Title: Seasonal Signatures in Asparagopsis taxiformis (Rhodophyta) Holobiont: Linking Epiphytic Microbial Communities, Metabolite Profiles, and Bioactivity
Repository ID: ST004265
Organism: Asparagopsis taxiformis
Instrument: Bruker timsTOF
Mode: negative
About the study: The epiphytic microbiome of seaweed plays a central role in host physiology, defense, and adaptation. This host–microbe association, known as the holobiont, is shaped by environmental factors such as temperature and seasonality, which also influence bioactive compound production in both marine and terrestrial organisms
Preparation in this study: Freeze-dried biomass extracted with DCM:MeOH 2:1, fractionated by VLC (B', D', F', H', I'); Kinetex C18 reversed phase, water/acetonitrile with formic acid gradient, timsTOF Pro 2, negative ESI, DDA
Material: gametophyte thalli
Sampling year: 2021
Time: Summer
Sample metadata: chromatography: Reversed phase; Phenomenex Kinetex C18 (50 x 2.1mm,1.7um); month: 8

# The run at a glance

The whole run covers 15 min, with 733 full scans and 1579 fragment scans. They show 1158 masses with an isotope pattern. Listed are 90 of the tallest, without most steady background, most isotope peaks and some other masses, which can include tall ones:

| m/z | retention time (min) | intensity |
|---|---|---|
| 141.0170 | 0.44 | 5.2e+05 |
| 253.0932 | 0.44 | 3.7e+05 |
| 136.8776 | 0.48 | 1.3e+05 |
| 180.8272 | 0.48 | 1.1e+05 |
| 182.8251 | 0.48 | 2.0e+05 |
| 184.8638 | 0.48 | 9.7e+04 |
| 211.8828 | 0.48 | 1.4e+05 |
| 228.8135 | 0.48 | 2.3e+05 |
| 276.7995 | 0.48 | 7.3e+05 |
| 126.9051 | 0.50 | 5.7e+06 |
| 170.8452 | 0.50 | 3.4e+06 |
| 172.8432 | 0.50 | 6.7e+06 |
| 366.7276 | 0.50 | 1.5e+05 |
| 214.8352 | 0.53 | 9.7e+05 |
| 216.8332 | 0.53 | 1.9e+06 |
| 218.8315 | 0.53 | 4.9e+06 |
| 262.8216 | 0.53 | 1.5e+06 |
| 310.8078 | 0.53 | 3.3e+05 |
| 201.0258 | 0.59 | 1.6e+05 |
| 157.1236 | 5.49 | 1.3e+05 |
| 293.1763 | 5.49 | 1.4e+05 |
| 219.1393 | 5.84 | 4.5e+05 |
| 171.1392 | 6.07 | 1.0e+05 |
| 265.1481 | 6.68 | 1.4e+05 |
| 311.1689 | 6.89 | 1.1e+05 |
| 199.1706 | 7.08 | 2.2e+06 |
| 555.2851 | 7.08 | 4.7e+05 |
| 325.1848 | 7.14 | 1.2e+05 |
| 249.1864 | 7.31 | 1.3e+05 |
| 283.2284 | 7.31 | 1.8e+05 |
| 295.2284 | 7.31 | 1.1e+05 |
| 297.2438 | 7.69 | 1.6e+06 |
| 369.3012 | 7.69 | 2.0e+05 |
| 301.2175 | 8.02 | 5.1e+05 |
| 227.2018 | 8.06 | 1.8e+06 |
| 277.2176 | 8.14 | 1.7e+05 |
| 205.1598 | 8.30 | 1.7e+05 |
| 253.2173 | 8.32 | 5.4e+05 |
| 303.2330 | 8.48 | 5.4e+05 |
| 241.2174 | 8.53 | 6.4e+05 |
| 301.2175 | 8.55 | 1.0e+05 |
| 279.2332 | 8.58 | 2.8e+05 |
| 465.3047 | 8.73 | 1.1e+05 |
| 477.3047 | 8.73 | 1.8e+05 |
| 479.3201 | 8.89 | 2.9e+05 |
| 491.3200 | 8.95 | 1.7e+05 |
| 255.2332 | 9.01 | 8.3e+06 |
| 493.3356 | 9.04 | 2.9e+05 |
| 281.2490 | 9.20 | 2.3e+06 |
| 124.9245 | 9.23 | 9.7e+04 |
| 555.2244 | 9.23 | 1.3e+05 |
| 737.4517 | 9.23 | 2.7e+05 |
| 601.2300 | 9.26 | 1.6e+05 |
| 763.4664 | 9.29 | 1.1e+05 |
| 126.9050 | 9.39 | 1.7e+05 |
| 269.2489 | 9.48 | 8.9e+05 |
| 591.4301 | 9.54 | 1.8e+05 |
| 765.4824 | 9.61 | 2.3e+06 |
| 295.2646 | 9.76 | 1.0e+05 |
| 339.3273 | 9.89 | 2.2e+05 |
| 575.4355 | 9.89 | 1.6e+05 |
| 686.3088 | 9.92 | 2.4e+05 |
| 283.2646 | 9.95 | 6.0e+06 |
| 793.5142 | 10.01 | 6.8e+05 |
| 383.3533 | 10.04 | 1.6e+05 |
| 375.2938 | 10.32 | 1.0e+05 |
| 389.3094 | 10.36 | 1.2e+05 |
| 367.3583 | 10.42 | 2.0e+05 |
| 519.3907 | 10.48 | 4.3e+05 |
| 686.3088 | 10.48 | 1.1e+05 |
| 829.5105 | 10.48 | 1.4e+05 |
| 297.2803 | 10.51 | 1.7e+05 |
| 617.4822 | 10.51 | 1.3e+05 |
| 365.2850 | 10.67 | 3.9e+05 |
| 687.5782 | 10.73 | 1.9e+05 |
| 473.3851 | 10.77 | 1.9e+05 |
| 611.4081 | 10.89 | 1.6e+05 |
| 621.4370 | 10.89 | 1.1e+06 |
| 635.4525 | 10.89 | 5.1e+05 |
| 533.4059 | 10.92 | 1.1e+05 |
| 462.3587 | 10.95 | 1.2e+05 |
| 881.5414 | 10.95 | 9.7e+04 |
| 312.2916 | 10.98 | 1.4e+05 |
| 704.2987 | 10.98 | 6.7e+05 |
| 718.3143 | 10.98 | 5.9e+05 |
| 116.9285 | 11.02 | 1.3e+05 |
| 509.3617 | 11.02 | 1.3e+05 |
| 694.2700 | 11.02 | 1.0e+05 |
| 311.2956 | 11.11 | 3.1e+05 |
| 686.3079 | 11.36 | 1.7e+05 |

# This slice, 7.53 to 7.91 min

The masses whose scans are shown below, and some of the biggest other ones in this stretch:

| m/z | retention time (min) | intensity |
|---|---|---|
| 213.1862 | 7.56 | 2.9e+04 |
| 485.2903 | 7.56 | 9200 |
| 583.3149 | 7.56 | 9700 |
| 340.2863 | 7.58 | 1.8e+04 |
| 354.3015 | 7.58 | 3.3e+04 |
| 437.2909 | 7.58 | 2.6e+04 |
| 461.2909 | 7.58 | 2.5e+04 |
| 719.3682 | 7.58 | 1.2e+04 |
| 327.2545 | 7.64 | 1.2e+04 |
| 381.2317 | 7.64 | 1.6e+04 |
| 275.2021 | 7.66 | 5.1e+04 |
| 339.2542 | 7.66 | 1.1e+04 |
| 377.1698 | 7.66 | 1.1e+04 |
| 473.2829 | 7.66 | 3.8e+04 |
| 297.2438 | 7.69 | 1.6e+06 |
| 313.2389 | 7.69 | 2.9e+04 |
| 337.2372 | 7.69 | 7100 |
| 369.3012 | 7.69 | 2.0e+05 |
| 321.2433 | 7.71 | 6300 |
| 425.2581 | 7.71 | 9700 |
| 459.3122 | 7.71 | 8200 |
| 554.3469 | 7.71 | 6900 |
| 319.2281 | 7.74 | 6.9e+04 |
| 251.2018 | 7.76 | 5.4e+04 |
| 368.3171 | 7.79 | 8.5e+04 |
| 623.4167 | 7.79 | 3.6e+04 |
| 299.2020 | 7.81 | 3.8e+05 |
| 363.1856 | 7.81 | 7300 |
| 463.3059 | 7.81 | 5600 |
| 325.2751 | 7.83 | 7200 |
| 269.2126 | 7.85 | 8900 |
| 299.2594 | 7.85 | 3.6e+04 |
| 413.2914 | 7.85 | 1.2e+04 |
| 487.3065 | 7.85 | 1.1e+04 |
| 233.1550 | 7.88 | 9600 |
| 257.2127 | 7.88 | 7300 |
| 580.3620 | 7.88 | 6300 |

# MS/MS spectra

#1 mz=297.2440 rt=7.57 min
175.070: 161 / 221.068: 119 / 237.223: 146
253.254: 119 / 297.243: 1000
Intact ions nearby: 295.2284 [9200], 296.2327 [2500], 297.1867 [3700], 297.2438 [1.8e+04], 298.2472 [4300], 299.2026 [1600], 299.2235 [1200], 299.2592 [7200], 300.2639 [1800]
Composition C18H33O3-; not identified further.

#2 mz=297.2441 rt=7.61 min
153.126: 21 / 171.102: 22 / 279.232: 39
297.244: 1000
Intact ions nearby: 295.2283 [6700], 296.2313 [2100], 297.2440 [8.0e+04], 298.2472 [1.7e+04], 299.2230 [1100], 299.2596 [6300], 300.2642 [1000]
Composition C18H33O3-; not identified further.

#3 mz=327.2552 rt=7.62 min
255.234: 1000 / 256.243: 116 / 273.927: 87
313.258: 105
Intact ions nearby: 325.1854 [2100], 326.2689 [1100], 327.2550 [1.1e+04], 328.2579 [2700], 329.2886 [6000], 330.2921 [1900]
Best ion formula, uncertain: C19H35O4-. Estimated probability 0.89.
Peak assignments: 255.234 = C16H31O2- (C3H4O2 lost)

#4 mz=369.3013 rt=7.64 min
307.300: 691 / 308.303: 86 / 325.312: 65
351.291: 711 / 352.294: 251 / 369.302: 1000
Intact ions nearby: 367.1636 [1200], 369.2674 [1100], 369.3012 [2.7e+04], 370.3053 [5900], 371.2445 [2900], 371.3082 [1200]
C22H41O4-; most likely C22H42O4 as [M-H]-. No structure assigned. Estimated probability 0.96.
Structure candidates for C22H42O4 [M-H]-, most likely first: Docosanedioate, O=C(O)CCCCCCCCCCCCCCCCCCCCC(=O)O (0.43); 3,3,16,16-tetramethyloctadecanedioic acid, CC(C)(CCCCCCCCCCCCC(C)(C)CC(=O)O)CC(=O)O (0.04); 3,12-dibutyltetradecanedioic acid, CCCCC(CCCCCCCCC(CCCC)CC(=O)O)CC(=O)O (0.04); not listed (0.49)
Peak assignments: 307.300 = C21H39O- (CH2O3 lost); 325.312 = C21H41O2- (CO2 lost); 351.291 = C22H39O3- (H2O lost); 369.302 = C22H41O4- precursor

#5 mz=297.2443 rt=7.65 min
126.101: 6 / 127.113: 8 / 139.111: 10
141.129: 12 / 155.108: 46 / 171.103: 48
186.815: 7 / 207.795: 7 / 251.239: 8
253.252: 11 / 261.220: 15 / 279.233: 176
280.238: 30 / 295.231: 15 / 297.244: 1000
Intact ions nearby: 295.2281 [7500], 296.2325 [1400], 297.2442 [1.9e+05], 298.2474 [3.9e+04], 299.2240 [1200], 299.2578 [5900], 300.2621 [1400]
Composition C18H33O3-; not identified further. Estimated probability 1.00.
Peak assignments: 127.113 = C8H15O-; 141.129 = C9H17O-; 155.108 = C9H15O2-; 171.103 = C9H15O3-; 251.239 = C17H31O- (CH2O2 lost); 279.233 = C18H31O2- (H2O lost); 297.244 = C18H33O3- precursor

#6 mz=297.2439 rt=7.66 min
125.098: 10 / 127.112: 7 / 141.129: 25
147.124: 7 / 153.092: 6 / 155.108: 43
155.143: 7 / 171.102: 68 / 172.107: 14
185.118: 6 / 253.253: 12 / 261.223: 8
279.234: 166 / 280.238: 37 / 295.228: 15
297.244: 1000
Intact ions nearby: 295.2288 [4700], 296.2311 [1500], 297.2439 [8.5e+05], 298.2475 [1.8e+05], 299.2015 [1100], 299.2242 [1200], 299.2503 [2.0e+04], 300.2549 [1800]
Composition C18H33O3-; not identified further. Estimated probability 1.00. Likely class: Fatty Acyls.
Peak assignments: 125.098 = C8H13O-; 127.112 = C8H15O-; 141.129 = C9H17O-; 155.108 = C9H15O2-; 171.102 = C9H15O3-; 253.253 = C17H33O- (CO2 lost); 261.223 = C18H29O- (2 H2O lost); 279.234 = C18H31O2- (H2O lost); 297.244 = C18H33O3- precursor

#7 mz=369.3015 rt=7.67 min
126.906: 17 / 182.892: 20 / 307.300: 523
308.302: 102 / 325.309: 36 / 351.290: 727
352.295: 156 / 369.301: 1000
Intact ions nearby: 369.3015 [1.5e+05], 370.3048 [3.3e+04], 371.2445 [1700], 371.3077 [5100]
Likely Docosanedioate, O=C(O)CCCCCCCCCCCCCCCCCCCCC(=O)O or a close isomer (C22H42O4, [M-H]-). Estimated probability 0.73. Likely class: Fatty Acyls.
Peak assignments: 307.300 = C21H39O- (CH2O3 lost); 351.290 = C22H39O3- (H2O lost); 369.301 = C22H41O4- precursor

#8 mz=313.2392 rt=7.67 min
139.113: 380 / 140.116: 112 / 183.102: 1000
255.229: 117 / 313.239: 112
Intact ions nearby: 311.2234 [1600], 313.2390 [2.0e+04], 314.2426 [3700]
Best ion formula, uncertain: C18H33O4-. Estimated probability 0.66.
Structure candidates for C18H34O4 [M-H]-, most likely first: 10-octoxy-10-oxodecanoic acid, CCCCCCCCOC(=O)CCCCCCCCC(=O)O (0.10); 10-(6-methylheptoxy)-10-oxodecanoic acid, CC(C)CCCCCOC(=O)CCCCCCCCC(=O)O (in silico) (0.04); not listed (0.86)
Peak assignments: 139.113 = C9H15O-; 183.102 = C10H15O3-; 313.239 = C18H33O4- precursor

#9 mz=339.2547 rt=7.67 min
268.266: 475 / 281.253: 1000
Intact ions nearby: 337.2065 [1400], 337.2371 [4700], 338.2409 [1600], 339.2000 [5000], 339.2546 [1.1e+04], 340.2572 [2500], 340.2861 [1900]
Composition C20H35O4-; not identified further. This scan alone may not settle the call.

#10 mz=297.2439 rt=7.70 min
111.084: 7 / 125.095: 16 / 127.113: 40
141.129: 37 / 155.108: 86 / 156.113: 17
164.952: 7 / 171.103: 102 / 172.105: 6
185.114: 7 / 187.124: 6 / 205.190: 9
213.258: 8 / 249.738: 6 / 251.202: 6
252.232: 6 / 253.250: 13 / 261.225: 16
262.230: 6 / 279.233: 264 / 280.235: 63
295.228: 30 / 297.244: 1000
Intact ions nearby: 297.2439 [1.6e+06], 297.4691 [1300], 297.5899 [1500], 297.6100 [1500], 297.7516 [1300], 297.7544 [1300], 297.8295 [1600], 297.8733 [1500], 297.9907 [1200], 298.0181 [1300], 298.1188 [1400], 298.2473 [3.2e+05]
Composition C18H33O3-; not identified further. Estimated probability 1.00. Likely class: Fatty Acyls.
Peak assignments: 127.113 = C8H15O-; 141.129 = C9H17O-; 155.108 = C9H15O2-; 171.103 = C9H15O3-; 279.233 = C18H31O2- (H2O lost); 297.244 = C18H33O3- precursor

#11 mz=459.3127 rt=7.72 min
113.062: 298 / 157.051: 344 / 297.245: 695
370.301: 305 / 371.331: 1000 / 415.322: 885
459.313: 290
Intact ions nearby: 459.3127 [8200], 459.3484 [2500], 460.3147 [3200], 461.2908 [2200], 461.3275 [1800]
Best ion formula, uncertain: C28H43O5-. Estimated probability 0.72.
Peak assignments: 157.051 = C7H9O4-; 371.331 = C26H43O- (C2O4 lost); 415.322 = C27H43O3- (CO2 lost); 459.313 = C28H43O5- precursor

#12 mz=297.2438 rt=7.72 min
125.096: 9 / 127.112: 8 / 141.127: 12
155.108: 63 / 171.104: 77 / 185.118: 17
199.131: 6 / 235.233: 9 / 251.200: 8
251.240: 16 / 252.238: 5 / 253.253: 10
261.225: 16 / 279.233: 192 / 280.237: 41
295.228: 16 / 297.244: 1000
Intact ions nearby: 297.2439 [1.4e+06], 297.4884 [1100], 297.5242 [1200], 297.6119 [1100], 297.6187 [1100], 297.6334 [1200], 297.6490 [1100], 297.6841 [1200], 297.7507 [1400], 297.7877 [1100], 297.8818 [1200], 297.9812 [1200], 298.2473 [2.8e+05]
Composition C18H33O3-; not identified further. Estimated probability 1.00. Likely class: Fatty Acyls.
Peak assignments: 155.108 = C9H15O2-; 171.104 = C9H15O3-; 185.118 = C10H17O3-; 253.253 = C17H33O- (CO2 lost); 279.233 = C18H31O2- (H2O lost); 297.244 = C18H33O3- precursor

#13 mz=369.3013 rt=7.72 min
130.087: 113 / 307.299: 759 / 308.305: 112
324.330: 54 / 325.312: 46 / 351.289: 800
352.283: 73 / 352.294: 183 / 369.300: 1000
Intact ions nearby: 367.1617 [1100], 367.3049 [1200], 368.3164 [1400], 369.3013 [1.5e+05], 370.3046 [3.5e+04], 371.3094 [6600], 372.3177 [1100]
Composition C22H41O4-; not identified further. This scan alone may not settle the call.

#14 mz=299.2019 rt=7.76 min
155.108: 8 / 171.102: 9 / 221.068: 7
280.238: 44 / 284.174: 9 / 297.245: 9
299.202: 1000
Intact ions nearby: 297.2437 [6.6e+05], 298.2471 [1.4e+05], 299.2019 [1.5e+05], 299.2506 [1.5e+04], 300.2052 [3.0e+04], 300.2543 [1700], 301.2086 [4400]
Best ion formula, uncertain: C20H27O2-.

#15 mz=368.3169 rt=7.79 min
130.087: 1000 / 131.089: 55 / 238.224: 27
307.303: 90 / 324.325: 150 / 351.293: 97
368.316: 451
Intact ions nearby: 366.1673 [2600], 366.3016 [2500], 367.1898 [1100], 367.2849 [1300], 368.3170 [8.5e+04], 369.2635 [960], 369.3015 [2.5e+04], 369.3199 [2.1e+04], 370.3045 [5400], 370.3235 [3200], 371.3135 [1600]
C22H42NO3-; most likely C22H43NO3 as [M-H]-. No structure assigned. This scan alone may not settle the call. Estimated probability 0.91.
Structure candidates for C22H43NO3 [M-H]-, most likely first: Leu-C16:0, CCCCCCCCCCCCCCCC(=O)NC(CC(C)C)C(=O)O (0.19); N-Palmitoyl isoleucine, CCCCCCCCCCCCCCCC(=O)NC(C(=O)O)C(C)CC (0.08); 6-(hexadecanoylamino)hexanoic acid, CCCCCCCCCCCCCCCC(=O)NCCCCCC(=O)O (0.05); not listed (0.68)
Peak assignments: 130.087 = C6H12NO2-; 368.316 = C22H42NO3- precursor

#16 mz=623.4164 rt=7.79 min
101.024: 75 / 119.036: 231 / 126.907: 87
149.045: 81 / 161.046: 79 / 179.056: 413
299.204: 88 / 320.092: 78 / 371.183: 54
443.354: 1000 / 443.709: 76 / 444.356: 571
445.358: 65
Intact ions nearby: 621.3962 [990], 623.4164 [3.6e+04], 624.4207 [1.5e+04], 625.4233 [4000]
Mass differences fit C6H12O6 to 443.354. No formula scored well. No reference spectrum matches.

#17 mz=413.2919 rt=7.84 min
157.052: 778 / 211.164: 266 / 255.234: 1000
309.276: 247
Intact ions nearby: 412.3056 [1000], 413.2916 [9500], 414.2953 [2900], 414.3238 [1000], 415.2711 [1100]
Composition C23H41O6-; not identified further. This scan alone may not settle the call. Estimated probability 0.92.
Peak assignments: 157.052 = C7H9O4-; 255.234 = C16H31O2-

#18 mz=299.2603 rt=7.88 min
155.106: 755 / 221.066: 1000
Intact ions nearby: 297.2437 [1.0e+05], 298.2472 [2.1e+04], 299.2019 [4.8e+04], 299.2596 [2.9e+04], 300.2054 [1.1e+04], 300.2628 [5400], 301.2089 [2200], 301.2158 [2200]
Composition C18H35O3-; not identified further. This scan alone may not settle the call. The spectrum may be mixed.

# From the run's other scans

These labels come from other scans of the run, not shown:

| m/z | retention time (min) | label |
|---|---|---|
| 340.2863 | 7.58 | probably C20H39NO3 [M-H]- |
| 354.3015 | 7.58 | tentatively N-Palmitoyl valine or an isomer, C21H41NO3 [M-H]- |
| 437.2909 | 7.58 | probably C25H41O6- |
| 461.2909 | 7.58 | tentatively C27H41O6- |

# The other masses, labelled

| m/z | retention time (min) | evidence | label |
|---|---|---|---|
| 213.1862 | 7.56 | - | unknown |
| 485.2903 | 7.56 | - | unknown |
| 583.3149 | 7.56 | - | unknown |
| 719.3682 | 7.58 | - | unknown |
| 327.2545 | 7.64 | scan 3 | tentatively C19H35O4- |
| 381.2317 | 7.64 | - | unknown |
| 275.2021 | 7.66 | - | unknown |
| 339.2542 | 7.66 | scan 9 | probably C20H35O4- |
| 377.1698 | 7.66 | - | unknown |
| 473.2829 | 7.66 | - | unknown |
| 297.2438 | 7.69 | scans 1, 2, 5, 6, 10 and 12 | probably C18H33O3- |
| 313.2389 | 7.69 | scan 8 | tentatively C18H33O4- |
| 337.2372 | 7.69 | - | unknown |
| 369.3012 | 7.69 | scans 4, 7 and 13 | likely Docosanedioate or an isomer, C22H42O4 [M-H]- |
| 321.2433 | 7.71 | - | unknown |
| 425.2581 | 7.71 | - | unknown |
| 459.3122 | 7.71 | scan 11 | tentatively C28H43O5- |
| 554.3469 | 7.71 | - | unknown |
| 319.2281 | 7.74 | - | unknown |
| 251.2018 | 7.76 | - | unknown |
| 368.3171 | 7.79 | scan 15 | probably C22H43NO3 [M-H]- |
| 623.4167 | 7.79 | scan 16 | unknown |
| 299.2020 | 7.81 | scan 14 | tentatively C20H27O2- |
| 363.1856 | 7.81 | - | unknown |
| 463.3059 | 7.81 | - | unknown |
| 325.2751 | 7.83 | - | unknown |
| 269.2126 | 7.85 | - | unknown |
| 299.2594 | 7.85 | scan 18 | probably C18H35O3- (the spectrum may be mixed) |
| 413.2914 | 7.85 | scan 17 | probably C23H41O6- |
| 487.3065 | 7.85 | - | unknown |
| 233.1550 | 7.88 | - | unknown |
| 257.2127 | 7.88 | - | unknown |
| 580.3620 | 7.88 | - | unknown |